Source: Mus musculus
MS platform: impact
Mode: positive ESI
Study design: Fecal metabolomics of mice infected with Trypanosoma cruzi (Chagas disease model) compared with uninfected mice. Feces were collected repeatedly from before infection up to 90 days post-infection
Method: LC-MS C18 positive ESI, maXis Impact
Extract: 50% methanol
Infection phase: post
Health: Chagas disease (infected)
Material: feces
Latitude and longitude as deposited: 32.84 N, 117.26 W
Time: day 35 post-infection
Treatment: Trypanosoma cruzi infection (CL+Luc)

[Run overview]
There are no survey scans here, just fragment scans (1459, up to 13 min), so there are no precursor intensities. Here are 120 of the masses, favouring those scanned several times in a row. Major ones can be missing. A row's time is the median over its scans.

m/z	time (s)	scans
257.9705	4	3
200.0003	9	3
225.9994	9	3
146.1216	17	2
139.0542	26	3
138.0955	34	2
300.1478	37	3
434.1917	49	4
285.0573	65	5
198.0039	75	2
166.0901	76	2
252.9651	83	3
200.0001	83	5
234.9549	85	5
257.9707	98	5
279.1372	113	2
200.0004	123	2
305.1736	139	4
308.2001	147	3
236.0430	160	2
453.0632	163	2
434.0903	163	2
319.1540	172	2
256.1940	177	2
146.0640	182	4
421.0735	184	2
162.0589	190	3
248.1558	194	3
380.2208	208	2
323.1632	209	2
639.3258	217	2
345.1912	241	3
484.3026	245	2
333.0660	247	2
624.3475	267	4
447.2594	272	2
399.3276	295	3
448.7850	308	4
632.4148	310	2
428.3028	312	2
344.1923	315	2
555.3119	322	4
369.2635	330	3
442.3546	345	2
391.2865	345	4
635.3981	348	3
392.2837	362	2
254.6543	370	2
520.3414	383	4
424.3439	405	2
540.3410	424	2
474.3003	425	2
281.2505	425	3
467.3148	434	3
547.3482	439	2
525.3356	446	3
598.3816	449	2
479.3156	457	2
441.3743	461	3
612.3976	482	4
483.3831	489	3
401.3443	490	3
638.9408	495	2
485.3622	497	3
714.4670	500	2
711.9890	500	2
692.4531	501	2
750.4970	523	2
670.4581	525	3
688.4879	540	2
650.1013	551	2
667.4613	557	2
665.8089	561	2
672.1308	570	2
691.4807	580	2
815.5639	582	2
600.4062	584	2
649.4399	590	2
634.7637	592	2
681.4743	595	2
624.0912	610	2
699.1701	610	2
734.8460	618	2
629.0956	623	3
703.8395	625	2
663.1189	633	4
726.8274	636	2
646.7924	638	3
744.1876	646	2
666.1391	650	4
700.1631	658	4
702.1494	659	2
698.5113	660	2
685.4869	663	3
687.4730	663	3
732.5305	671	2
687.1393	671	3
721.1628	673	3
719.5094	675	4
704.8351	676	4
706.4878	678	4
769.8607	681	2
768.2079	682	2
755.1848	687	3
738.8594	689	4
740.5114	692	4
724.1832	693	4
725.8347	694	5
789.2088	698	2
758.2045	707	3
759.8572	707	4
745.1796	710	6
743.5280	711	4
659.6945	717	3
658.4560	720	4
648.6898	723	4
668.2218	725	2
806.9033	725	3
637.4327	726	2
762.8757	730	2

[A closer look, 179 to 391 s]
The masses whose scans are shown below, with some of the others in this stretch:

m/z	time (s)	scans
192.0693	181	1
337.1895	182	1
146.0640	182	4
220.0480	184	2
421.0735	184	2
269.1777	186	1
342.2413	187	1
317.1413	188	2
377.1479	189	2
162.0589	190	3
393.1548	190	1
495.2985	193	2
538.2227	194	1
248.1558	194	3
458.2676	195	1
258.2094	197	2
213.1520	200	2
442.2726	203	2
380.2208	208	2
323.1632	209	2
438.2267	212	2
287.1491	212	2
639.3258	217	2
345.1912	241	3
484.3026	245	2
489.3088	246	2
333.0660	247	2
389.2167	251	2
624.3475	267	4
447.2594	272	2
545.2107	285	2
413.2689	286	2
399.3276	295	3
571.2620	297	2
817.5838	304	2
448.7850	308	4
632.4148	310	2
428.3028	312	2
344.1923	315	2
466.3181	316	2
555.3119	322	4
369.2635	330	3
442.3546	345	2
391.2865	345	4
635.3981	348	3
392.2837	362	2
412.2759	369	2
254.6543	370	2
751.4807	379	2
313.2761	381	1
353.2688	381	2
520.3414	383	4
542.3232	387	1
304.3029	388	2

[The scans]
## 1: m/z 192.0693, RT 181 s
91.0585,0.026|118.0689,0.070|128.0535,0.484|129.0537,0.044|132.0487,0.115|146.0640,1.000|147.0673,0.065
Tentatively N-acetyl-dl-methionine, CSCCC(NC(C)=O)C(=O)O (C7H13NO3S, [M+H]+). Likely class: Carboxylic acids and derivatives.
Candidates for C7H13NO3S [M+H]+, with the chance of each:
  N-acetyl-dl-methionine, CSCCC(NC(C)=O)C(=O)O, p=0.52
  CC(=O)CNC(CCS)C(=O)O, p=0.05
  something else, p=0.43
Fragment ions:
  146.0640 C6H12NOS+ (loss of CH2O2)
  132.0487 C5H10NOS+ (loss of C2H4O2)
  128.0535 C6H10NS+ (loss of CH2O2 + H2O)
  118.0689 C5H12NS+ (loss of C2H2O3)

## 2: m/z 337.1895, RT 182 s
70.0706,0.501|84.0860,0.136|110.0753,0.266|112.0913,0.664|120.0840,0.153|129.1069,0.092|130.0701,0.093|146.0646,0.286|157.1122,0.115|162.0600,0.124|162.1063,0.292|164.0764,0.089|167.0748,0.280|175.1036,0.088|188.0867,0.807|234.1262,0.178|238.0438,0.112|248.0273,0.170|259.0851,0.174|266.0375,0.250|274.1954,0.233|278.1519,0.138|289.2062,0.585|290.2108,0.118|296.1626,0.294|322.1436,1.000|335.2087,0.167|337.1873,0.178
Likely calcium adduct ion: CaC18H33OS+.

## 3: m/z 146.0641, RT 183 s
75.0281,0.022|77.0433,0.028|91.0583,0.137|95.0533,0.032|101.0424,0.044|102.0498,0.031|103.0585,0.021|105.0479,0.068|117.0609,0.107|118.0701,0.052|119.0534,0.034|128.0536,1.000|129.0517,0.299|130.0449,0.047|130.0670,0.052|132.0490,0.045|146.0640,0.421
Ion C6H12NOS+, likely [M+H]+ of C6H11NOS; structure open. A better scan would help confirm this.
Fragment ions:
  146.0640 precursor
  132.0490 C5H10NOS+ (loss of CH2)
  128.0536 C6H10NS+ (loss of H2O)
  118.0701 C5H12NS+ (loss of CO)
  101.0424 C5H9S+ (loss of CH3NO)
  91.0583 C4H11S+ (loss of C2HNO)

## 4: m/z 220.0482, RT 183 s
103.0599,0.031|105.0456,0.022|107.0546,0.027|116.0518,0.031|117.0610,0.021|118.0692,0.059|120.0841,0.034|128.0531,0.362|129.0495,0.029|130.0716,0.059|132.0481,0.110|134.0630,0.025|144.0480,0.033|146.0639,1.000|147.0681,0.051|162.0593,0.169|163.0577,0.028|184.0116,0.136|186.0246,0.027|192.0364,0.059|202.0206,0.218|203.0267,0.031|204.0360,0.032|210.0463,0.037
Candidate ion formulas, none certain: C8H14NO2S2+, score 0.33.

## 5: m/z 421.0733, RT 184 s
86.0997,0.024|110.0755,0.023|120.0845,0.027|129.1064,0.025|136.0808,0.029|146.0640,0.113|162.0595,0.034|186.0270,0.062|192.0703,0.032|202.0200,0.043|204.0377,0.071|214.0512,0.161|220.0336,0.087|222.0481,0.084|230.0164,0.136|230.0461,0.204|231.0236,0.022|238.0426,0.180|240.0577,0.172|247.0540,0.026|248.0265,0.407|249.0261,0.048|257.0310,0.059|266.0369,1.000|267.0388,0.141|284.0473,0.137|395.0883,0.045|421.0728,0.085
Candidate ion formulas, none certain: C18H17N2O8S+, score 0.08.

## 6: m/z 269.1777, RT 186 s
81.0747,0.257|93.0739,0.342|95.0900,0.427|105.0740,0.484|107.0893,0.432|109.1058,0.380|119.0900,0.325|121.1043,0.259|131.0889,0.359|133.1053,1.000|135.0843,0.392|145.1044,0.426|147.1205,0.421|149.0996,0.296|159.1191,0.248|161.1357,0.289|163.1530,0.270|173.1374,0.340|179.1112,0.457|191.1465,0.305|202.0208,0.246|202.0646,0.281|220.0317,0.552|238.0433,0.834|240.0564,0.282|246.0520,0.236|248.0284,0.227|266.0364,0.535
Ion formula probably C15H25O4+. A better scan would help confirm this. Some main peaks are unassigned, so the spectrum may be mixed.

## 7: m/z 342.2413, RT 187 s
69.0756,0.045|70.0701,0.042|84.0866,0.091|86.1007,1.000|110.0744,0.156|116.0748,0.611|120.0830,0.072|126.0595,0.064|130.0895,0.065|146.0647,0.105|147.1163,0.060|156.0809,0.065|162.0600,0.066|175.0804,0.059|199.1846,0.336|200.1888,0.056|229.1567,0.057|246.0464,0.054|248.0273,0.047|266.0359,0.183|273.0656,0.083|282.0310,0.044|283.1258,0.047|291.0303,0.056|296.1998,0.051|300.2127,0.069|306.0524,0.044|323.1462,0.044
Ion formula probably C17H32N3O4+. Some main peaks are unassigned, so the spectrum may be mixed.

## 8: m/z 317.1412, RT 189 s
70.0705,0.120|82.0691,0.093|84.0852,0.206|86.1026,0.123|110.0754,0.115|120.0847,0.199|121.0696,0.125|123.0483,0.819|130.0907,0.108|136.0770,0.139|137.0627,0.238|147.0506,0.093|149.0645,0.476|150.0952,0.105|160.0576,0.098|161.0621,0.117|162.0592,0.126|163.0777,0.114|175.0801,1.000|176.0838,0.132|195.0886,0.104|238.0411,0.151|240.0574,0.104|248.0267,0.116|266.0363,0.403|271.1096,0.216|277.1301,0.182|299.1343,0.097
Ion formula probably C18H21O5+. A better scan would help confirm this. Some main peaks are unassigned, so the spectrum may be mixed.

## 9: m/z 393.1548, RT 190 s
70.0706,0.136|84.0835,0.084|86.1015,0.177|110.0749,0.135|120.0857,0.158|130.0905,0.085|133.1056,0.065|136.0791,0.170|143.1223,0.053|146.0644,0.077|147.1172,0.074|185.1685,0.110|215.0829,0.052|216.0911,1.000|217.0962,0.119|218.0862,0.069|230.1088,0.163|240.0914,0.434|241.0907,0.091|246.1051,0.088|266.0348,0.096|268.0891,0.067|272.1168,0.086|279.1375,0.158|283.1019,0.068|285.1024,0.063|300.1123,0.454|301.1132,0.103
Ion C16H21N6O6+, likely [M+H]+ of C16H20N6O6; structure open. A better scan would help confirm this.
Candidates for C16H20N6O6 [M+H]+, with the chance of each:
  COC(=O)NC(C(=O)OC)C(O)Cc1c(C)nc2n(C)c3nc[nH]c3c(=O)n12, p=0.39
  something else, p=0.61
Fragment ions:
  300.1123 C14H14N5O3+ (loss of C2H7NO3)
  215.0829 C12H11N2O2+
  147.1172 C11H15+

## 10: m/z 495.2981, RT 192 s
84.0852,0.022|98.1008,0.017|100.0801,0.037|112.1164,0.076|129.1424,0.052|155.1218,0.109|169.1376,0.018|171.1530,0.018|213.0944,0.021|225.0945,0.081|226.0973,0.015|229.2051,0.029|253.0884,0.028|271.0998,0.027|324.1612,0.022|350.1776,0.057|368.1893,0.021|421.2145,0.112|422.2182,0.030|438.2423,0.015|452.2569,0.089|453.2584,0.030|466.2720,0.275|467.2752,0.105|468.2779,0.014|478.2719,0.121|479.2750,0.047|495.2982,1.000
Ion C28H39N4O4+, likely [M+H]+ of C28H38N4O4; structure open. Likely class: Macrolactams.
Candidates for C28H38N4O4 [M+H]+, with the chance of each:
  O=C1CC2NCCCNCCCCN(CCCN1)C(=O)CCc1ccc(O)c(c1)Oc1ccc2cc1 (in silico), p=0.17
  something else, p=0.83
Fragment ions:
  495.2982 precursor
  478.2719 C28H36N3O4+ (loss of NH3)
  466.2720 C27H36N3O4+ (loss of CH3N)
  452.2569 C26H34N3O4+ (loss of C2H5N)
  438.2423 C25H32N3O4+ (loss of C3H7N)
  421.2145 C25H29N2O4+ (loss of C3H10N2)
  368.1893 C22H26NO4+
  350.1776 C22H24NO3+
  324.1612 C20H22NO3+
  253.0884 C16H13O3+

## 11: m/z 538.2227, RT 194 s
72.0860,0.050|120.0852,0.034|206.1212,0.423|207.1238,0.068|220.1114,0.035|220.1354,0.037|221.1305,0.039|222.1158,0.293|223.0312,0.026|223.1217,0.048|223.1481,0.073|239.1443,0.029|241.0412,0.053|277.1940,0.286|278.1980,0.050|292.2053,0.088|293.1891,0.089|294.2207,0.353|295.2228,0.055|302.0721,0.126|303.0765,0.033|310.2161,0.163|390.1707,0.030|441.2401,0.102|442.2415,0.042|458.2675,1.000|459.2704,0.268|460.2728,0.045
Ion C25H36N3O8S+, likely [M+H]+ of C25H35N3O8S; structure open.
Fragment ions:
  458.2675 C25H36N3O5+ (loss of SO3)
  441.2401 C25H33N2O5+ (loss of H3NO3S)
  302.0721 C12H16NO6S+
  222.1158 C9H20NO3S+
  206.1212 C9H20NO2S+

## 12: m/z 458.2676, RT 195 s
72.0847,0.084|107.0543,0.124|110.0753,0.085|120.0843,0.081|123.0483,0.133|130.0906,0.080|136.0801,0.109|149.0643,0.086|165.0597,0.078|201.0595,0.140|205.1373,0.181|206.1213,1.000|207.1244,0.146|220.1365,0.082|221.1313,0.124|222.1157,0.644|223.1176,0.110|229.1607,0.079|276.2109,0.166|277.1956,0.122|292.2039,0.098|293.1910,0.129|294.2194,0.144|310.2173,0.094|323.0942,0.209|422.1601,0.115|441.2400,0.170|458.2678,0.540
Ion C25H36N3O5+, likely [M+H]+ of C25H35N3O5; structure open.

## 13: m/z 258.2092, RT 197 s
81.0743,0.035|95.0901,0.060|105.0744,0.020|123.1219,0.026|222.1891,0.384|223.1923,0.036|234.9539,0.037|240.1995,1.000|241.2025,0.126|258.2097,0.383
Ion formula probably C14H28NO3+. A better scan would help confirm this.

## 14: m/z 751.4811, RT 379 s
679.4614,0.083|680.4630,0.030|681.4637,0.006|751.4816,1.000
Ion formula probably C36H72NaO14+. This ion alone may not settle the call.

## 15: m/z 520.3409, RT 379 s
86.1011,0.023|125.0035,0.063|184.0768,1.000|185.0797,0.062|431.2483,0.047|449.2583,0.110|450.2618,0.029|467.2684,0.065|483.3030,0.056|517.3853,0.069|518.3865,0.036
Ion C26H51NO7P+, likely [M+H]+ of C26H50NO7P; structure open. Likely class: Glycerophospholipids.
Fragment ions:
  184.0768 C12H10NO+

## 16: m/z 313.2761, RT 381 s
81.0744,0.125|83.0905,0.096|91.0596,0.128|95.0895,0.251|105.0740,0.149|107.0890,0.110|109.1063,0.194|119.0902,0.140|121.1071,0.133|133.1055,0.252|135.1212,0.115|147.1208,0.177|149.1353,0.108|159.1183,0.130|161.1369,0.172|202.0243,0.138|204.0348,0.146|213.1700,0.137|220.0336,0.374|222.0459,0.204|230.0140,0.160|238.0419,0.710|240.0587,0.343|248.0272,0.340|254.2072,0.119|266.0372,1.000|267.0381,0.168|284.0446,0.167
Ion formula probably C19H37O3+. The call may need more than this one scan. Some main peaks are unassigned, so the spectrum may be mixed.

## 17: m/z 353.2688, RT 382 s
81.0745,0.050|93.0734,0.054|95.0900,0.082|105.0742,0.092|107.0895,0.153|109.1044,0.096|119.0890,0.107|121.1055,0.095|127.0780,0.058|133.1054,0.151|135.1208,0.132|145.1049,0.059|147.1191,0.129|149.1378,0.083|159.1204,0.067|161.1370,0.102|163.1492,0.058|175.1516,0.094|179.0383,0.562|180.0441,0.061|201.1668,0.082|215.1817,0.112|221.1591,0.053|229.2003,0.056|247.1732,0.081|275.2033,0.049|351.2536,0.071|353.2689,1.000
Ion formula probably C21H37O4+. A better scan would help confirm this. Some main peaks are unassigned, so the spectrum may be mixed.

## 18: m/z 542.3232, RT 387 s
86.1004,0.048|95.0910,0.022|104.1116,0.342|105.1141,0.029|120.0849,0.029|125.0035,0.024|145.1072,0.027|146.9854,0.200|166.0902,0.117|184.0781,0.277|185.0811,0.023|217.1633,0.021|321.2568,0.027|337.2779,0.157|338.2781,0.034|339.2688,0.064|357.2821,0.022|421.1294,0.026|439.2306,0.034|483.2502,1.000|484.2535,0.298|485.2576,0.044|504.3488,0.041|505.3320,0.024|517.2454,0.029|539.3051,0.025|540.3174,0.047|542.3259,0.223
Elutes with scan 15, and together they fit one molecule, C26H50NO7P, as [M+H]+ there and [M+Na]+ here. The ion is then C26H50NNaO7P+.
Fragment ions:
  542.3259 precursor
  483.2502 C23H41NaO7P+ (loss of C3H9N)
  184.0781 C12H10NO+
  146.9854 C4H4O4P+

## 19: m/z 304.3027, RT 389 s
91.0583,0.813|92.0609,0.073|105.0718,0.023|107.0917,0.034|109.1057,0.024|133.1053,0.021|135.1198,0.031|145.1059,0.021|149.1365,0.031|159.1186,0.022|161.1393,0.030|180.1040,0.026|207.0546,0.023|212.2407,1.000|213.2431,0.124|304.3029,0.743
Composition C21H38N+; not identified further. A better scan would help confirm this. Some main peaks are unassigned, so the spectrum may be mixed.

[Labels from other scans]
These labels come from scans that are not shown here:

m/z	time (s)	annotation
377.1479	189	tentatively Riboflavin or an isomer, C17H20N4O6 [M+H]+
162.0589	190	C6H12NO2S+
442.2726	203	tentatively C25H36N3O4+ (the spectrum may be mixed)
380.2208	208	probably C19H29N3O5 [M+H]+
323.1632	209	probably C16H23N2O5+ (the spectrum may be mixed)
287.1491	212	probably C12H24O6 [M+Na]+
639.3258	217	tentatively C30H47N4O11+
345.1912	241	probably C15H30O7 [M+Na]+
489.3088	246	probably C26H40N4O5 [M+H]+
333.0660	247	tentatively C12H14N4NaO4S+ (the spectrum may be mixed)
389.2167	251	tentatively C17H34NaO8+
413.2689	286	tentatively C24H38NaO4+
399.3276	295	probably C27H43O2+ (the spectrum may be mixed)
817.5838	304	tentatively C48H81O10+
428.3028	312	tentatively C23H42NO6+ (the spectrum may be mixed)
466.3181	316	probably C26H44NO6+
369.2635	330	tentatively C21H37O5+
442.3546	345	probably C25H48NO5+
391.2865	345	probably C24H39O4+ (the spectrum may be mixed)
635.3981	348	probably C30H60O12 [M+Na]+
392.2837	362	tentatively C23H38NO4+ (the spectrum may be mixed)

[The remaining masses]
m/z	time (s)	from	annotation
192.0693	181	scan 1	tentatively N-acetyl-dl-methionine, C7H13NO3S [M+H]+
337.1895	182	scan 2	probably a calcium adduct ion
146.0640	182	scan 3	probably C6H11NOS [M+H]+
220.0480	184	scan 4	unknown
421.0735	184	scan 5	unknown
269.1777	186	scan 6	tentatively C15H25O4+ (the spectrum may be mixed)
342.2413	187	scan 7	tentatively C17H32N3O4+ (the spectrum may be mixed)
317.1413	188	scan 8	tentatively C18H21O5+ (the spectrum may be mixed)
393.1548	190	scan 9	probably C16H20N6O6 [M+H]+
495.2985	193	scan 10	probably C28H38N4O4 [M+H]+
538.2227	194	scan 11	probably C25H35N3O8S [M+H]+
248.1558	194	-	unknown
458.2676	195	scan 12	probably C25H35N3O5 [M+H]+
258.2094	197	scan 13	tentatively C14H28NO3+
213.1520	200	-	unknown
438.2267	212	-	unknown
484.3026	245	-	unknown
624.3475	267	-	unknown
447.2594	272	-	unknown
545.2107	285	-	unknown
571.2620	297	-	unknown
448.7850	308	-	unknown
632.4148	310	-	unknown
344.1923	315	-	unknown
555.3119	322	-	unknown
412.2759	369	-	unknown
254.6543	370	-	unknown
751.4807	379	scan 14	tentatively C36H72NaO14+
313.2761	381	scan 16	tentatively C19H37O3+ (the spectrum may be mixed)
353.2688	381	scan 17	tentatively C21H37O4+ (the spectrum may be mixed)
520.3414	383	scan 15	probably C26H50NO7P [M+H]+
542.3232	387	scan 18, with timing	probably [M+Na]+ of the molecule that gives 520.3414 (C26H50NO7P)
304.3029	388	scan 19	probably C21H38N+ (the spectrum may be mixed)

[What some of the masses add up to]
- At 383 s, 2 masses probably come from one molecule, C26H50NO7P: 520.3414 [M+H]+ and 542.3232 [M+Na]+.